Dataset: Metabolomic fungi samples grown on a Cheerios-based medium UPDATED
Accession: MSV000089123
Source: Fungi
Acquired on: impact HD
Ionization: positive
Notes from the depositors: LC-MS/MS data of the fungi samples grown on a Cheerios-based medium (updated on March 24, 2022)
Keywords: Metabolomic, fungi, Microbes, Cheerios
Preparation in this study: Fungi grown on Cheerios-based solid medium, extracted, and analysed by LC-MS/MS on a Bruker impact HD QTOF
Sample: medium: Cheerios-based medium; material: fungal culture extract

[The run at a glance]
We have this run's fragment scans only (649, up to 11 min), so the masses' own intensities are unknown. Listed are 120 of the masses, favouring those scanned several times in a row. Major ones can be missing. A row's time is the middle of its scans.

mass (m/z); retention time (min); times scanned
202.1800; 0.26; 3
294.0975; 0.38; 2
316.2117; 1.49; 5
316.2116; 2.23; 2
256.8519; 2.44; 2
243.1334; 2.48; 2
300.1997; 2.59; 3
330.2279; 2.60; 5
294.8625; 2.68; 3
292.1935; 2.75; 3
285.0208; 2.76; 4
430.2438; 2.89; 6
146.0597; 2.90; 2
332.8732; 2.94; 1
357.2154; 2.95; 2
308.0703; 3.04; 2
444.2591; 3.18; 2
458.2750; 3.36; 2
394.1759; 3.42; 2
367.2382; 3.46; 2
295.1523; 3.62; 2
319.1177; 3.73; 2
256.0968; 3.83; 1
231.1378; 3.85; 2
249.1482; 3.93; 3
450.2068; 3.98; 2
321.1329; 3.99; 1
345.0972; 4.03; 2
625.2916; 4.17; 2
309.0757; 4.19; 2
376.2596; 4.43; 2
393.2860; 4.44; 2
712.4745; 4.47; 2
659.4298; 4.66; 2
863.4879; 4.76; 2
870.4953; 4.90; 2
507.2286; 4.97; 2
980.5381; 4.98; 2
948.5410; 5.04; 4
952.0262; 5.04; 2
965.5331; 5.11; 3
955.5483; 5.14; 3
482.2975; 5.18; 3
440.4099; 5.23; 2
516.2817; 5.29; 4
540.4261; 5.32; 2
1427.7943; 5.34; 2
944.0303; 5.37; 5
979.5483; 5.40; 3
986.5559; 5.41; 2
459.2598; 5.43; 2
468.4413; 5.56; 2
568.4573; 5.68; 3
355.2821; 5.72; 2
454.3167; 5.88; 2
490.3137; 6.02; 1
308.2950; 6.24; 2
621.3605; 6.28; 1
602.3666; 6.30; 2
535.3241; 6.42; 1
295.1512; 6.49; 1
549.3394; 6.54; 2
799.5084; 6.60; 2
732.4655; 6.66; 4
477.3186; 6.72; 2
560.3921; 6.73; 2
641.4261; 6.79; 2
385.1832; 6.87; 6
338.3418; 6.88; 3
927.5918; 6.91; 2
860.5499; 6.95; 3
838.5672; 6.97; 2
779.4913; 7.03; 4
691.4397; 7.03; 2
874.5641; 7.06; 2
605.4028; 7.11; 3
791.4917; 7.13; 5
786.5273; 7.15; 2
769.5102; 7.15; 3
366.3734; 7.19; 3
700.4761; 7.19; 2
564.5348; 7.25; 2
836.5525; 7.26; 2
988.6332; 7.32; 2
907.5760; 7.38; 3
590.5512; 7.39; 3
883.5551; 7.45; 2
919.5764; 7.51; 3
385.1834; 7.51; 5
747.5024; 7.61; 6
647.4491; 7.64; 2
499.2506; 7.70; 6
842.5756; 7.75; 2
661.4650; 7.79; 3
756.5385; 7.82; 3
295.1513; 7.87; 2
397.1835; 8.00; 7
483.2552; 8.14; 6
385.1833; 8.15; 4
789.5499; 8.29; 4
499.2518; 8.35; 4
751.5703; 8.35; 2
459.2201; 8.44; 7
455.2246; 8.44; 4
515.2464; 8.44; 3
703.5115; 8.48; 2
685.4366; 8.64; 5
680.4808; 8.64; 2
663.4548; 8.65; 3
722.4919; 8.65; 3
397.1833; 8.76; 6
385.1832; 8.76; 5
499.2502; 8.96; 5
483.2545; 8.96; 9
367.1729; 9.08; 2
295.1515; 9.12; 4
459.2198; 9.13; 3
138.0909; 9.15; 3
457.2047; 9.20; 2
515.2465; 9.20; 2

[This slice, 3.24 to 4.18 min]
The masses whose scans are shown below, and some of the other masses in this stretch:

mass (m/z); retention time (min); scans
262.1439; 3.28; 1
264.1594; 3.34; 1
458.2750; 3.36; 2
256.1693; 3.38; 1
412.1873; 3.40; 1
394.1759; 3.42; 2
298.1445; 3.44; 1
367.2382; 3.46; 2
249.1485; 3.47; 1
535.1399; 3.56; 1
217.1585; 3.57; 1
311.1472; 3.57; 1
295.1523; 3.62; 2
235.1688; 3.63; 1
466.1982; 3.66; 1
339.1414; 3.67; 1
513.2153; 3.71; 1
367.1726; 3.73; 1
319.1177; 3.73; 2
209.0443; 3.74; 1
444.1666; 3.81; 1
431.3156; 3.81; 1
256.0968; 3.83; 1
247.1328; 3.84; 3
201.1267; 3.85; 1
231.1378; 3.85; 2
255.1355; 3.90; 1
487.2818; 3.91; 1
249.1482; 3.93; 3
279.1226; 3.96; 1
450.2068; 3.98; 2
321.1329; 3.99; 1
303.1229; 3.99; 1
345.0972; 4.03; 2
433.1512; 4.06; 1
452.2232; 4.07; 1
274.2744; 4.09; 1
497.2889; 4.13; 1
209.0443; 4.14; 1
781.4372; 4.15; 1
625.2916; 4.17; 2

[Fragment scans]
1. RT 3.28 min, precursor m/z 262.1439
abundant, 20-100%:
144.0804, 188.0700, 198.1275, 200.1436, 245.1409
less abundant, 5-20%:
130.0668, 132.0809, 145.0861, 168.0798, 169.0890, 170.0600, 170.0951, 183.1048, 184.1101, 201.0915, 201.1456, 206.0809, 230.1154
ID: Likely formula C15H19NO3 ([M+H]+, ion C15H20NO3+). (p = 0.92).
Fragment ions:
- 245.1409: C15H19NO2+•
- 206.0809: C11H12NO3+ (C4H8 lost)
- 200.1436: C14H18N+ (CH2O3 lost)
- 198.1275: C14H16N+ (CH2O2 + H2O lost)
- 188.0700: C11H10NO2+ (C4H10O lost)
- 170.0951: C12H12N+ (C3H8O3 lost)
- 169.0890: C12H11N+•
- 168.0798: C12H10N+
- 144.0804: C10H10N+
- 132.0809: C9H10N+

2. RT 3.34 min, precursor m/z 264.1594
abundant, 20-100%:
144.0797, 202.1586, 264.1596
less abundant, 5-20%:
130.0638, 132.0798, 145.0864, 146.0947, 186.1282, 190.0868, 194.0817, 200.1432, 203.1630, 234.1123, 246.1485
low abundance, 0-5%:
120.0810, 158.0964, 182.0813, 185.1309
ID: Likely formula C15H21NO3 ([M+H]+, ion C15H22NO3+). (p = 0.82).
Fragment ions:
- 264.1596: C15H22NO3+ (precursor)
- 246.1485: C15H20NO2+ (H2O lost)
- 234.1123: C13H16NO3+ (C2H6 lost)
- 202.1586: C14H20N+ (CH2O3 lost)
- 200.1432: C14H18N+ (CH2O2 + H2O lost)
- 182.0813: C9H12NO3+ (C6H10 lost)
- 158.0964: C11H12N+
- 145.0864: C7H13O3+
- 144.0797: C10H10N+
- 132.0798: C9H10N+
- 120.0810: C8H10N+
Ranked candidates for C15H21NO3 [M+H]+:
- CC(C)(C)Cc1ccc2c(c1)C(O)CCN2C(=O)O, p=0.22
- CCC(C)(O)CN1CCC(C(=O)O)c2ccccc21, p=0.04
- not listed, p=0.74

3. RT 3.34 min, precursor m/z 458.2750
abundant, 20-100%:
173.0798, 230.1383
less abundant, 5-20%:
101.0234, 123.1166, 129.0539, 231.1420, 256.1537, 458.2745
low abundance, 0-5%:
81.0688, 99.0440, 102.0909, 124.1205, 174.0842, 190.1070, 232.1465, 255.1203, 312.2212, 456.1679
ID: Likely formula C23H39NO8 ([M+H]+, ion C23H40NO8+). (p = 0.93). Class: Carboxylic acids and derivatives.
Fragment ions:
- 458.2745: C23H40NO8+ (precursor)
- 256.1537: C13H22NO4+
- 230.1383: C11H20NO4+
- 173.0798: C8H13O4+
- 129.0539: C6H9O3+
- 123.1166: C9H15+
- 102.0909: C5H12NO+
- 101.0234: C4H5O3+
Ranked candidates for C23H39NO8 [M+H]+:
- CCOC(=O)CCC(=O)OCCN1C(C)(C)CC(OC(=O)CCC(=O)OCC)CC1(C)C (in silico), p=0.22
- not listed, p=0.78

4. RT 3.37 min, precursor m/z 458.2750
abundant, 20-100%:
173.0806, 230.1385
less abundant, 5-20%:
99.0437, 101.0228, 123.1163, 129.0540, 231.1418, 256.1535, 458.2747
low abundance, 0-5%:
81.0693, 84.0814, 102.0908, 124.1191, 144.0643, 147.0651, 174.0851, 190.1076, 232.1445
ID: Likely formula C23H39NO8 ([M+H]+, ion C23H40NO8+). (p = 0.93).
Fragment ions:
- 458.2747: C23H40NO8+ (precursor)
- 256.1535: C13H22NO4+
- 230.1385: C11H20NO4+
- 173.0806: C8H13O4+
- 129.0540: C6H9O3+
- 123.1163: C9H15+
- 102.0908: C5H12NO+
- 101.0228: C4H5O3+
- 99.0437: C5H7O2+
Ranked candidates for C23H39NO8 [M+H]+:
- CCOC(=O)CCC(=O)OCCN1C(C)(C)CC(OC(=O)CCC(=O)OCC)CC1(C)C (in silico), p=0.22
- not listed, p=0.78

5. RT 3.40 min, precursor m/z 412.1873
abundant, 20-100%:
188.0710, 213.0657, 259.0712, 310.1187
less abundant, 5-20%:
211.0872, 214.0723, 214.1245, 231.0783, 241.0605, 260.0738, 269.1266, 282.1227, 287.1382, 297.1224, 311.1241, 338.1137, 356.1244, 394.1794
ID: Likely formula C22H25N3O5 ([M+H]+, ion C22H26N3O5+). (p = 0.99).
Fragment ions:
- 338.1137: C20H18O5+•
- 310.1187: C17H16N3O3+
- 297.1224: C17H17N2O3+
- 287.1382: C16H19N2O3+
- 282.1227: C16H16N3O2+
- 259.0712: C13H11N2O4+
- 241.0605: C13H9N2O3+
- 231.0783: C15H9N3+•
- 213.0657: C12H9N2O2+
- 188.0710: C11H10NO2+
Ranked candidates:
- 12,13-dihydroxyfumitremorgin C, COc1ccc2c3c([nH]c2c1)C(C=C(C)C)N1C(=O)C2CCCN2C(=O)C1(O)C3O as [M+H]+, p=0.23
- 12beta-hydroxyverruculogen TR-2, COc1ccc2c3c([nH]c2c1)C(CC(C)(C)O)N1C(=O)C2CCCN2C(=O)C1(O)C3O as [M+H-H2O]+, p=0.04
- COc1ccc2c3c([nH]c2c1)C(CC(C)(C)O)N1C(=O)C2CCCN2C(=O)C1=C3O as [M+H]+ (in silico), p=0.03
- not listed, p=0.70

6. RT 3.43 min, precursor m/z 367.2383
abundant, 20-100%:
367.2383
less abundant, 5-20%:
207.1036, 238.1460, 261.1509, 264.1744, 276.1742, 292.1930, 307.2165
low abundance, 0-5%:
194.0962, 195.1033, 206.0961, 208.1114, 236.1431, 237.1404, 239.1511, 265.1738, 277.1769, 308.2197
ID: [M+H]+, C23H30N2O2, C=CC(C)(C)c1[nH]c2cccc3c2c1CC1C3C(OC(C)=O)C(C)CN1C, Fumigaclavine C [level 2] A positional isomer or stereoisomer could give the same spectrum.
Fragment ions:
- 367.2383: C23H31N2O2+ (precursor)
- 307.2165: C21H27N2+ from *C1C(C)CN(C)C2Cc3c(C(C)(C)C=C)[nH]c4cccc(c34)C12
- 292.1930: C20H24N2+•
- 276.1742: C20H22N+ (C3H9NO2 lost)
- 264.1744: C19H22N+
- 261.1509: C19H19N+•
- 238.1460: C16H18N2+•
- 236.1431: C17H18N+
- 208.1114: C15H14N+
- 207.1036: C15H13N+•
- 206.0961: C15H12N+
- 195.1033: C14H13N+•
- 194.0962: C14H12N+

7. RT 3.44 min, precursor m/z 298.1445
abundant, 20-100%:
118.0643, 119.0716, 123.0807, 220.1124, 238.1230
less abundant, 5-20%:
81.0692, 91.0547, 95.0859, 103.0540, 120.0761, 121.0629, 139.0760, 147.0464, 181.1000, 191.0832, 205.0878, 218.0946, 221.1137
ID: Mass differences fit C2H4O2 to 238.1230. Small ions: 103.0540 C8H7+, 81.0692 C6H9+.

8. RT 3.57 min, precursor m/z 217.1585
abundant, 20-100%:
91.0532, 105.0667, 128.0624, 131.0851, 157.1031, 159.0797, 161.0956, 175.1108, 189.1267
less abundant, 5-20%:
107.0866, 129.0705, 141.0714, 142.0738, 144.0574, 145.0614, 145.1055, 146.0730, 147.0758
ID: Composition C15H21O+; not identified further. (p = 0.99).
Fragment ions:
- 189.1267: C13H17O+ (C2H4 lost)
- 175.1108: C12H15O+ (C3H6 lost)
- 161.0956: C11H13O+ (C4H8 lost)
- 159.0797: C11H11O+ (C4H10 lost)
- 146.0730: C10H10O+•
- 131.0851: C10H11+ (C5H10O lost)
- 128.0624: C10H8+•
- 91.0532: C7H7+

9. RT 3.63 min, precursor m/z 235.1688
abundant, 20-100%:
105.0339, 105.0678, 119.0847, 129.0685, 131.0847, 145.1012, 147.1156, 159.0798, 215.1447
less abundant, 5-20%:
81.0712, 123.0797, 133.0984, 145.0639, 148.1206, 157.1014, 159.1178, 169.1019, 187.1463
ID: Composition C15H23O2+; not identified further. (p = 0.95).
Fragment ions:
- 157.1014: C12H13+
- 147.1156: C11H15+ (C4H8O2 lost)
- 145.1012: C11H13+ (C4H10O2 lost)
- 131.0847: C10H11+
- 119.0847: C9H11+
- 105.0339: C7H5O+

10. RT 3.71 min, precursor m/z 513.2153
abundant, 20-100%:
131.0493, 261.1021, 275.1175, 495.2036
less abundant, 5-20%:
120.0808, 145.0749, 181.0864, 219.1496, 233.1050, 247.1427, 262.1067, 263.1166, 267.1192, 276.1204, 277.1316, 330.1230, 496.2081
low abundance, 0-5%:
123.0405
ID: Likely formula C29H28N4O5 ([M+H]+, ion C29H29N4O5+). (p = 0.96).
Fragment ions:
- 330.1230: C20H16N3O2+
- 275.1175: C18H15N2O+
- 263.1166: C17H15N2O+
- 261.1021: C17H13N2O+
- 247.1427: C14H19N2O2+
- 219.1496: C13H19N2O+
- 181.0864: C10H13O3+
- 145.0749: C9H9N2+
- 131.0493: C9H7O+
- 120.0808: C8H10N+

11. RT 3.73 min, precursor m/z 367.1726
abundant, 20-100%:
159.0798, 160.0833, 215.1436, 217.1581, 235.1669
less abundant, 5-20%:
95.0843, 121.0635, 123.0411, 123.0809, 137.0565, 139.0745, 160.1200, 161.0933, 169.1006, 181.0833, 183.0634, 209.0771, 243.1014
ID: Ion formula probably C17H28NaO7+. (p = 0.53).
Fragment ions:
- 243.1014: C15H15O3+
- 235.1669: C13H24NaO2+
- 217.1581: C15H21O+
- 181.0833: C8H14NaO3+
- 169.1006: C13H13+
- 161.0933: C9H14NaO+
- 159.0798: C11H11O+
- 139.0745: C8H11O2+
- 137.0565: C6H10NaO2+
- 121.0635: C8H9O+
- 95.0843: C7H11+

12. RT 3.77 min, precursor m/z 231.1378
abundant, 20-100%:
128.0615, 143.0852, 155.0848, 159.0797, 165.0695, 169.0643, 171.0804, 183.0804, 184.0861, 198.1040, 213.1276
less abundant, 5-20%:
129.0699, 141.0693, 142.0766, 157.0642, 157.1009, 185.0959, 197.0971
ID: Composition C15H19O2+; not identified further. (p = 1.00).
Fragment ions:
- 213.1276: C15H17O+ (H2O lost)
- 198.1040: C14H14O+•
- 185.0959: C13H13O+ (C2H6O lost)
- 183.0804: C13H11O+
- 171.0804: C12H11O+ (C3H8O lost)
- 169.0643: C12H9O+
- 165.0695: C13H9+
- 159.0797: C11H11O+ (C4H8O lost)
- 157.1009: C12H13+ (C3H6O2 lost)
- 157.0642: C11H9O+ (C4H10O lost)
- 155.0848: C12H11+ (C3H8O2 lost)
- 143.0852: C11H11+ (C4H8O2 lost)
- 142.0766: C11H10+•
- 141.0693: C11H9+ (C4H10O2 lost)
- 129.0699: C10H9+
- 128.0615: C10H8+•

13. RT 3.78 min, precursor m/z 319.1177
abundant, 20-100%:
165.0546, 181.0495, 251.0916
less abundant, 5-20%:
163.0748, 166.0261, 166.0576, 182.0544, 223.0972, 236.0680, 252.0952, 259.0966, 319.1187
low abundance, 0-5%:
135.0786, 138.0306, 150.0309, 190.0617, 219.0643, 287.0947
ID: Dechlorogriseofulvin, C17H18O6, [M+H]+, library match (level 2). SMILES COC1=CC(=O)CC(C)C12Oc1cc(OC)cc(OC)c1C2=O A positional isomer or stereoisomer could give the same spectrum.
Fragment ions:
- 319.1187: C17H19O6+ (precursor)
- 259.0966: C15H15O4+ (C2H4O2 lost)
- 251.0916: C13H15O5+ (C4H4O lost)
- 219.0643: C12H11O4+
- 181.0495: C9H9O4+
- 165.0546: C9H9O3+
- 163.0748: C10H11O2+

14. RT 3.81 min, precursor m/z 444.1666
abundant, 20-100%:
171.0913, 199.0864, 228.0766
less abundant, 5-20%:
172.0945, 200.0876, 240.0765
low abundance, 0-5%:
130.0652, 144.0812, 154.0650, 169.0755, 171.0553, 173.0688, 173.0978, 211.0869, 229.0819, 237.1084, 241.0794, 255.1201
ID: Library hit: BRD-K35234321-001-01-9; C24H21N5O4; [M+H]+; CC1C(=O)N2c3ccccc3C3(O)CC4C(=O)NC(C)(c5nc6ccccc6c(=O)n54)N1C23.
Fragment ions:
- 240.0765: C13H10N3O2+
- 228.0766: C12H10N3O2+
- 211.0869: C13H11N2O+
- 199.0864: C12H11N2O+
- 171.0913: C11H11N2+
- 171.0553: C10H7N2O+
- 169.0755: C11H9N2+
- 154.0650: C11H8N+
- 144.0812: C10H10N+
- 130.0652: C9H8N+

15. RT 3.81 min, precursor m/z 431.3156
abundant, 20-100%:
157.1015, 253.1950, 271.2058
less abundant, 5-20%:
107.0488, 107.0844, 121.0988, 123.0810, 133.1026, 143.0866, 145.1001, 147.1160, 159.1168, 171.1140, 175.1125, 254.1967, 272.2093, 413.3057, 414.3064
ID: Likely formula C27H42O4 ([M+H]+, ion C27H43O4+). (p = 0.96). Class: Steroids and steroid derivatives.
Fragment ions:
- 271.2058: C19H27O+
- 253.1950: C19H25+
- 159.1168: C12H15+
- 157.1015: C12H13+
- 147.1160: C11H15+
- 145.1001: C11H13+
- 107.0844: C8H11+
- 107.0488: C7H7O+

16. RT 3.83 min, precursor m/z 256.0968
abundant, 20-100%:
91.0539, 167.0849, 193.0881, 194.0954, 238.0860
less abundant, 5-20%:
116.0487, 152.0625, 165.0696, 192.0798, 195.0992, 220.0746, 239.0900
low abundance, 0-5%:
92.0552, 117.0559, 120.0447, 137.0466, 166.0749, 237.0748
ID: Likely formula C15H13NO3 ([M+H]+, ion C15H14NO3+). (p = 0.99).
Fragment ions:
- 238.0860: C15H12NO2+ (H2O lost)
- 220.0746: C15H10NO+ (2 H2O lost)
- 194.0954: C14H12N+ (CH2O3 lost)
- 193.0881: C14H11N+•
- 192.0798: C14H10N+ (CH2O2 + H2O lost)
- 167.0849: C13H11+ (C2H3NO3 lost)
- 165.0696: C13H9+ (C2H5NO3 lost)
- 116.0487: C8H6N+
- 91.0539: C7H7+
Ranked candidates for C15H13NO3 [M+H]+:
- 4-(phenacylamino)benzoic acid, O=C(O)c1ccc(NCC(=O)c2ccccc2)cc1, p=0.41
- O=C(O)c1ccc2c(c1)NC(O)c1ccccc1C2, p=0.16
- not listed, p=0.43

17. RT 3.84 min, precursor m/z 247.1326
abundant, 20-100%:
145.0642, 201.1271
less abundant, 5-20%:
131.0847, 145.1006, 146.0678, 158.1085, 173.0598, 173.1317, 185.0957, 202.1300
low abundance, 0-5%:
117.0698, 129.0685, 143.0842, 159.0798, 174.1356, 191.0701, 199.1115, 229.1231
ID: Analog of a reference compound (CC(C)C(Oc1cccc2ccccc12)C(=O)O); mass difference +2.0157, +H2. Likely C15H18O3, observed as [M+H]+. The scaffold is a hypothesis.
Fragment ions:
- 201.1271: C14H17O+ (CH2O2 lost)
- 199.1115: C14H15O+ (CH4O2 lost)
- 159.0798: C11H11O+ (C4H8O2 lost)
- 145.0642: C10H9O+
- 117.0698: C9H9+

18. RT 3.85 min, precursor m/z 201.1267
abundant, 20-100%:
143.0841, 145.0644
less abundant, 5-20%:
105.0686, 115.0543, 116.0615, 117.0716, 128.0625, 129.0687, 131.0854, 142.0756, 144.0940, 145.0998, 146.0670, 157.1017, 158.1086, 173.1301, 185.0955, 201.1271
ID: Composition C14H17O+; not identified further. Possibly formed in the source. (p = 0.91).
Fragment ions:
- 201.1271: C14H17O+ (precursor)
- 185.0955: C13H13O+ (CH4 lost)
- 157.1017: C12H13+ (C2H4O lost)
- 145.0998: C11H13+ (C3H4O lost)
- 145.0644: C10H9O+ (C4H8 lost)
- 131.0854: C10H11+ (C4H6O lost)
- 129.0687: C10H9+ (C4H8O lost)
- 128.0625: C10H8+•
- 115.0543: C9H7+ (C5H10O lost)

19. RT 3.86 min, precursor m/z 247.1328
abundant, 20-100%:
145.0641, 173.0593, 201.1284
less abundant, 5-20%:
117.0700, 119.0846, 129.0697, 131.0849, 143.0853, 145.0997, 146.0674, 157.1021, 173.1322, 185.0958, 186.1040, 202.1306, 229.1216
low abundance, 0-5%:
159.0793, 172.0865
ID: Likely formula C15H18O3 ([M+H]+, ion C15H19O3+). (p = 0.96).
Fragment ions:
- 229.1216: C15H17O2+ (H2O lost)
- 185.0958: C13H13O+ (C2H6O2 lost)
- 173.1322: C13H17+ (C2H2O3 lost)
- 173.0593: C11H9O2+ (C4H10O lost)
- 159.0793: C11H11O+ (C4H8O2 lost)
- 145.0641: C10H9O+
- 143.0853: C11H11+
- 131.0849: C10H11+
- 129.0697: C10H9+
- 119.0846: C9H11+
- 117.0700: C9H9+
Ranked candidates for C15H18O3 [M+H]+:
- Divaricatine A, Cc1c2c(cc3c1C(=O)C(O)OC3)CC(C)(C)C2, p=0.15
- Asperorlactone, Cc1c2c(cc3c1C(O)COC3=O)CC(C)(C)C2, p=0.05
- not listed, p=0.80

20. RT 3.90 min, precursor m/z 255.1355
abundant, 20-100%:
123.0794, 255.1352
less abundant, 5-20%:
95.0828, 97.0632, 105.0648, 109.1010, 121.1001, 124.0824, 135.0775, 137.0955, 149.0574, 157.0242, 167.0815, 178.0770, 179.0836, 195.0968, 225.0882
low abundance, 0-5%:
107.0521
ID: Ion formula probably C15H20NaO2+. (p = 0.55).
Fragment ions:
- 255.1352: C15H20NaO2+ (precursor)
- 225.0882: C13H14NaO2+ (C2H6 lost)
- 149.0574: C7H10NaO2+
- 137.0955: C9H13O+
- 135.0775: C7H12NaO+
- 121.1001: C9H13+
- 109.1010: C8H13+

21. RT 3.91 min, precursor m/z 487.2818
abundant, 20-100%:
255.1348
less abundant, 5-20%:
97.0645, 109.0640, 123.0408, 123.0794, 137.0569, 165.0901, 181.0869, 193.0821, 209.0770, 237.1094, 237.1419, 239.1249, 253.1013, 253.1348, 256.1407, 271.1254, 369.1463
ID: Ion formula probably C30H40NaO4+. (p = 0.72).
Fragment ions:
- 255.1348: C15H20NaO2+
- 253.1013: C20H13+
- 239.1249: C11H20NaO4+
- 237.1094: C11H18NaO4+
- 193.0821: C9H14NaO3+
- 165.0901: C10H13O2+
- 137.0569: C6H10NaO2+
- 109.0640: C7H9O+
- 97.0645: C6H9O+

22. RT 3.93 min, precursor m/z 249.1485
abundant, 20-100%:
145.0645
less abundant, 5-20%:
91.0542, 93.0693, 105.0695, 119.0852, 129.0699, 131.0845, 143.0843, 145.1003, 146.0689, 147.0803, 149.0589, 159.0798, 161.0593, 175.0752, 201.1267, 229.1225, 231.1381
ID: Likely formula C15H20O3 ([M+H]+, ion C15H21O3+). (p = 0.82).
Fragment ions:
- 231.1381: C15H19O2+ (H2O lost)
- 201.1267: C14H17O+ (CH4O2 lost)
- 175.0752: C11H11O2+ (C4H10O lost)
- 161.0593: C10H9O2+ (C5H12O lost)
- 159.0798: C11H11O+ (C4H10O2 lost)
- 149.0589: C9H9O2+
- 147.0803: C10H11O+
- 145.1003: C11H13+
- 145.0645: C10H9O+
- 143.0843: C11H11+
- 131.0845: C10H11+
- 129.0699: C10H9+
- 119.0852: C9H11+
- 105.0695: C8H9+
- 93.0693: C7H9+
- 91.0542: C7H7+

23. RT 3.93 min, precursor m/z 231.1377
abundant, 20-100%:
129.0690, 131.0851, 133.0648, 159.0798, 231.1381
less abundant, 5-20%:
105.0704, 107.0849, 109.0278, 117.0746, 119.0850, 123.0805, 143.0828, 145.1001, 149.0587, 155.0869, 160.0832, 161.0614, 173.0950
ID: Elutes with scan 22, and together they fit one molecule, C15H20O3, as [M+H]+ there and [M+H-H2O]+ here. So this ion is probably C15H19O2+.
Fragment ions:
- 231.1381: C15H19O2+ (precursor)
- 173.0950: C12H13O+ (C3H6O lost)
- 159.0798: C11H11O+ (C4H8O lost)
- 149.0587: C9H9O2+ (C6H10 lost)
- 145.1001: C11H13+ (C4H6O2 lost)
- 133.0648: C9H9O+ (C6H10O lost)
- 131.0851: C10H11+
- 129.0690: C10H9+
- 119.0850: C9H11+
- 109.0278: C6H5O2+
- 107.0849: C8H11+
- 105.0704: C8H9+
Ranked candidates for C15H18O2 [M+H]+:
- Curzerenone, C=CC1(C)Cc2occ(C)c2C(=O)C1C(=C)C, p=0.15
- not listed, p=0.85

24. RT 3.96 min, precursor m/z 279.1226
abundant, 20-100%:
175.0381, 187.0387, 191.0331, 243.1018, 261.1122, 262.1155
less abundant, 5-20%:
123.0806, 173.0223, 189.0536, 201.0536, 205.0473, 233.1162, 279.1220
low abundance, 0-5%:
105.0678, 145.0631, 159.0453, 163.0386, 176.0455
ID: Likely formula C15H18O5 ([M+H]+, ion C15H19O5+). (p = 0.96).
Fragment ions:
- 279.1220: C15H19O5+ (precursor)
- 261.1122: C15H17O4+ (H2O lost)
- 243.1018: C15H15O3+ (2 H2O lost)
- 233.1162: C14H17O3+ (CH2O2 lost)
- 201.0536: C12H9O3+
- 191.0331: C10H7O4+ (C5H12O lost)
- 189.0536: C11H9O3+ (C4H10O2 lost)
- 175.0381: C10H7O3+
- 163.0386: C9H7O3+

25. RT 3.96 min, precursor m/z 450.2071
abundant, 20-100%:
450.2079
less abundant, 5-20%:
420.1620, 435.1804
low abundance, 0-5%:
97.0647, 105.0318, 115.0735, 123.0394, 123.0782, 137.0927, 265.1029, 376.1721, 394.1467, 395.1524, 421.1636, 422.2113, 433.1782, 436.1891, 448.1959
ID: Mass differences fit CO to 422.2113. Small ions: 97.0647 C6H9O+.

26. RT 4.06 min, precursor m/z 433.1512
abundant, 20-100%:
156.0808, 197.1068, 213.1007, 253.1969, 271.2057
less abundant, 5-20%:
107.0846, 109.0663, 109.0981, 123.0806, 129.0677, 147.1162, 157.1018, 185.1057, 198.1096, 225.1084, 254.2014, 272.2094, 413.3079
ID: Small ions: 156.0808 C11H10N+, 147.1162 C11H15+.

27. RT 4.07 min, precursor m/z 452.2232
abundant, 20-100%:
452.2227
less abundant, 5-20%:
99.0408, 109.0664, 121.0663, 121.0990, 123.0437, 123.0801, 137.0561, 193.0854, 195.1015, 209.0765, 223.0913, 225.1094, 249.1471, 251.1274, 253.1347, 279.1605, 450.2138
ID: No confident match or formula.

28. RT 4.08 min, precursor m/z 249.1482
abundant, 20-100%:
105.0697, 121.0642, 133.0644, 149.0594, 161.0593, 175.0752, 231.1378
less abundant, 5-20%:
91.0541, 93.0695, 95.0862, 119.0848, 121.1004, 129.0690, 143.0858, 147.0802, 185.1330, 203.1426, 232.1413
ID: Composition C15H21O3+; not identified further. (p = 1.00).
Fragment ions:
- 231.1378: C15H19O2+ (H2O lost)
- 203.1426: C14H19O+ (CH2O2 lost)
- 175.0752: C11H11O2+ (C4H10O lost)
- 161.0593: C10H9O2+ (C5H12O lost)
- 149.0594: C9H9O2+
- 147.0802: C10H11O+
- 143.0858: C11H11+
- 133.0644: C9H9O+
- 129.0690: C10H9+
- 121.1004: C9H13+
- 121.0642: C8H9O+
- 119.0848: C9H11+
- 105.0697: C8H9+
- 95.0862: C7H11+
- 93.0695: C7H9+
- 91.0541: C7H7+

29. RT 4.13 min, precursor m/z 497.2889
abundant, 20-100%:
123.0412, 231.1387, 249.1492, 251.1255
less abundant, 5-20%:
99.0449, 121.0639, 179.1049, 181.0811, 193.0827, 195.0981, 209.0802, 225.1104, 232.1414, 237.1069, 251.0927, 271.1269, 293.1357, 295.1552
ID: Composition C30H41O6+; not identified further. This scan alone may not settle the call.

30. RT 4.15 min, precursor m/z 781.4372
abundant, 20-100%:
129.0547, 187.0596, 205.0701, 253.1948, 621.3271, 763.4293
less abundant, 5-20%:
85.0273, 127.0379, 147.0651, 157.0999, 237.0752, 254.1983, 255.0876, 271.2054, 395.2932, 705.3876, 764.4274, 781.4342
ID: Likely formula C41H64O14 ([M+H]+, ion C41H65O14+). (p = 0.95).
Fragment ions:
- 781.4342: C41H65O14+ (precursor)
- 621.3271: C33H49O11+
- 395.2932: C27H39O2+
- 271.2054: C19H27O+
- 253.1948: C19H25+
- 237.0752: C12H13O5+
- 205.0701: C8H13O6+
- 187.0596: C8H11O5+
- 157.0999: C12H13+
- 147.0651: C6H11O4+
- 129.0547: C6H9O3+
- 127.0379: C6H7O3+
- 85.0273: C4H5O2+

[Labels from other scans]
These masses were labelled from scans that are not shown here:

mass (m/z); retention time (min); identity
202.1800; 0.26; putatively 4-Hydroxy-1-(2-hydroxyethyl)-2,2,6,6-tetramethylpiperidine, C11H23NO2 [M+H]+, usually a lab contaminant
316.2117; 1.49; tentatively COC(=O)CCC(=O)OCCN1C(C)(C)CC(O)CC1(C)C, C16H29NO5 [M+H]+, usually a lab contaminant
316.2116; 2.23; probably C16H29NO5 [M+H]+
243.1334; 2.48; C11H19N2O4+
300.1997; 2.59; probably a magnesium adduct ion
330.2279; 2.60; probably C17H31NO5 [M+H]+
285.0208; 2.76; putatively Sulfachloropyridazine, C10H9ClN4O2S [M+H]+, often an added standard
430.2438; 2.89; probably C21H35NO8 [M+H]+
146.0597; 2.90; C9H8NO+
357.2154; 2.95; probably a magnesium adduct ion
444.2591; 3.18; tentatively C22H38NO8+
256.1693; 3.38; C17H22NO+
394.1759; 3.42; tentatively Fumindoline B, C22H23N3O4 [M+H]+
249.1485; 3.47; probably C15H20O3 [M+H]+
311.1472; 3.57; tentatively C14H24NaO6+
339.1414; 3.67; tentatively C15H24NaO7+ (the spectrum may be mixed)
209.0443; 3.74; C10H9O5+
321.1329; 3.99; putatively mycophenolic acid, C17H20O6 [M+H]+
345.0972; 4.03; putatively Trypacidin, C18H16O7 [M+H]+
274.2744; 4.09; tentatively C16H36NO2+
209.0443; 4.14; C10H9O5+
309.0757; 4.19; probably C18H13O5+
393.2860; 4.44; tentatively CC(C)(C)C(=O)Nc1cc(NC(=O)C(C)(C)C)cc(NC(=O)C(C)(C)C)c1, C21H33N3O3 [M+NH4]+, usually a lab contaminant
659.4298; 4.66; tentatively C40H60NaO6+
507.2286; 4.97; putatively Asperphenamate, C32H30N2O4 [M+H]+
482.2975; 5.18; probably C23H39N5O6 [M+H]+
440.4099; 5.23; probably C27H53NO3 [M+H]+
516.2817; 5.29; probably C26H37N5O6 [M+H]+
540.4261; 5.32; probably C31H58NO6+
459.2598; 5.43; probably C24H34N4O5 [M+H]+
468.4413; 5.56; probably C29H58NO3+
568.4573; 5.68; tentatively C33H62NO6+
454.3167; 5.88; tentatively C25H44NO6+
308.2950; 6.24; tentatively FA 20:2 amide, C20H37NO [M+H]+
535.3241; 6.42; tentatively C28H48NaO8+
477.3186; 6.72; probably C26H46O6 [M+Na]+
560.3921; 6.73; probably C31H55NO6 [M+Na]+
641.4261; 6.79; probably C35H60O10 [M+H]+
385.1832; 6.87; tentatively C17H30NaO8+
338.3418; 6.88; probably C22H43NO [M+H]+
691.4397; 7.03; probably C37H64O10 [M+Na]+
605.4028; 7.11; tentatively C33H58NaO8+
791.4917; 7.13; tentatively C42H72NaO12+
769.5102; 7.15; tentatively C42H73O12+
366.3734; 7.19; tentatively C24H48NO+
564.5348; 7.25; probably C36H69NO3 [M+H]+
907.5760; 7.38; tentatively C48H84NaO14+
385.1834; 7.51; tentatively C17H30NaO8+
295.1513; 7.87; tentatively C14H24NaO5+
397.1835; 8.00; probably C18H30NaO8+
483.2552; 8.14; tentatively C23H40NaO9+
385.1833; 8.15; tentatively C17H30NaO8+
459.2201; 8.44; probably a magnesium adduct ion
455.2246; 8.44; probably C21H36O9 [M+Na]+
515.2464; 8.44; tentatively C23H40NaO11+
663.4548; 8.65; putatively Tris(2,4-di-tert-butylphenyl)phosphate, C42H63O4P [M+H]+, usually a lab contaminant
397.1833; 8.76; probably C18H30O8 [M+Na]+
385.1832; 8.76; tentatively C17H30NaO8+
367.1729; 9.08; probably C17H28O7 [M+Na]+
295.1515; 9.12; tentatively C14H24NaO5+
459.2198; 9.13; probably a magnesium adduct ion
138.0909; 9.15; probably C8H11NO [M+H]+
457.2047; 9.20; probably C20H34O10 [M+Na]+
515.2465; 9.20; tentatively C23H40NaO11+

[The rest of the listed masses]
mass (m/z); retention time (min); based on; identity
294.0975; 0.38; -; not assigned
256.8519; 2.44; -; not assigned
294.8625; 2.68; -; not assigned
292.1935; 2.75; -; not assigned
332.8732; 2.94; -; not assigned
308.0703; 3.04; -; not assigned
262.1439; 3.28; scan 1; probably C15H19NO3 [M+H]+
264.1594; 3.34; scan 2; probably C15H21NO3 [M+H]+
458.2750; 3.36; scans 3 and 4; probably C23H39NO8 [M+H]+
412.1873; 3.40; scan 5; probably C22H25N3O5 [M+H]+
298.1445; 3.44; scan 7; not assigned
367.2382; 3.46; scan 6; putatively Fumigaclavine C, C23H30N2O2 [M+H]+
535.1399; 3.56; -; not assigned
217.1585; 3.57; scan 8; C15H21O+
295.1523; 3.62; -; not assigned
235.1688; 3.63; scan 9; C15H23O2+
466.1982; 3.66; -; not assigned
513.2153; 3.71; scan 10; probably C29H28N4O5 [M+H]+
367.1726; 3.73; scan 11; tentatively C17H28NaO7+
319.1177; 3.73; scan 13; putatively Dechlorogriseofulvin, C17H18O6 [M+H]+
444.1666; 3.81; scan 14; putatively BRD-K35234321-001-01-9, C24H21N5O4 [M+H]+
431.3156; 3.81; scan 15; probably C27H42O4 [M+H]+
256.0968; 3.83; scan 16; probably C15H13NO3 [M+H]+
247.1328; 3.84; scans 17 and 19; probably C15H18O3 [M+H]+
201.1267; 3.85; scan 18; probably C14H17O+
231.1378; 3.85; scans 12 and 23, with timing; probably [M+H-H2O]+ of the molecule that gives 249.1482 (C15H20O3)
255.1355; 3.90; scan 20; tentatively C15H20NaO2+
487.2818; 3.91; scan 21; tentatively C30H40NaO4+
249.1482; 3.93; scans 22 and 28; probably C15H20O3 [M+H]+
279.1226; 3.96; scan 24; probably C15H18O5 [M+H]+
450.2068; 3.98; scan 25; not assigned
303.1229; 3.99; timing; probably [M+H-H2O]+ of the molecule that gives 321.1329 (putatively mycophenolic acid)
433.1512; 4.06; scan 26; not assigned
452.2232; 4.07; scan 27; not assigned
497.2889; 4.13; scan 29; probably C30H41O6+
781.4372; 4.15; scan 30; probably C41H64O14 [M+H]+
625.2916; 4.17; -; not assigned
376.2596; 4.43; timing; probably [M+H]+ of the molecule that gives 393.2860 (C21H33N3O3), usually a lab contaminant
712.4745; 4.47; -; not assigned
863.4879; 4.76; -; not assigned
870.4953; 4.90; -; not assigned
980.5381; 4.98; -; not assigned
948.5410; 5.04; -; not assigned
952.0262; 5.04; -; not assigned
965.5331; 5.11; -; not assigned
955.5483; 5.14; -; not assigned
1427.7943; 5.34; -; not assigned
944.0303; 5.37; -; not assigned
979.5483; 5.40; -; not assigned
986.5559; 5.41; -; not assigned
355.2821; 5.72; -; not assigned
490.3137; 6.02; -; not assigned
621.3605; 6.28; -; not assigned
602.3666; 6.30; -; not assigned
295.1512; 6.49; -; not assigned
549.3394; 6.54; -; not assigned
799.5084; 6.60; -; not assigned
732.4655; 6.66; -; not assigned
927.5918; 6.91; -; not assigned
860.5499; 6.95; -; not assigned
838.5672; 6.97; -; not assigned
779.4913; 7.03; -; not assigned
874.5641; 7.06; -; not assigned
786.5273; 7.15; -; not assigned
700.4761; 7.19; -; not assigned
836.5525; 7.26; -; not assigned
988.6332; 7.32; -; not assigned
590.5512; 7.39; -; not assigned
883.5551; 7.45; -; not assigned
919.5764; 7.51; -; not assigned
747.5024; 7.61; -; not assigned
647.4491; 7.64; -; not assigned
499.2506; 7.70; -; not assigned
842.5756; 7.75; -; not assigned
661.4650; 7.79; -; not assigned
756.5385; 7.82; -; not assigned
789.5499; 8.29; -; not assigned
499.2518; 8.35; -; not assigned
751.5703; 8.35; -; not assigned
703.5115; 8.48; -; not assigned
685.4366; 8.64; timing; probably [M+Na]+ of the molecule that gives 663.4548 (putatively Tris(2,4-di-tert-butylphenyl)phosphate), usually a lab contaminant
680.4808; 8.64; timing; probably [M+NH4]+ of the molecule that gives 663.4548 (putatively Tris(2,4-di-tert-butylphenyl)phosphate), usually a lab contaminant
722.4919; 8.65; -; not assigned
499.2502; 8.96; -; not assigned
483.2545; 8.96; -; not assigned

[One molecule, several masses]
- At 3.93 min, 2 masses probably come from one molecule, C15H20O3: 249.1482 [M+H]+ and 231.1378 [M+H-H2O]+.
- At 3.99 min, 2 masses probably come from one molecule, putatively mycophenolic acid (C17H20O6): 321.1329 [M+H]+ and 303.1229 [M+H-H2O]+.
- At 4.44 min, 2 masses probably come from one molecule, tentatively CC(C)(C)C(=O)Nc1cc(NC(=O)C(C)(C)C)cc(NC(=O)C(C)(C)C)c1 (C21H33N3O3), usually a lab contaminant: 393.2860 [M+NH4]+ and 376.2596 [M+H]+.
- At 8.65 min, 3 masses probably come from one molecule, putatively Tris(2,4-di-tert-butylphenyl)phosphate (C42H63O4P), usually a lab contaminant: 663.4548 [M+H]+, 685.4366 [M+Na]+ and 680.4808 [M+NH4]+.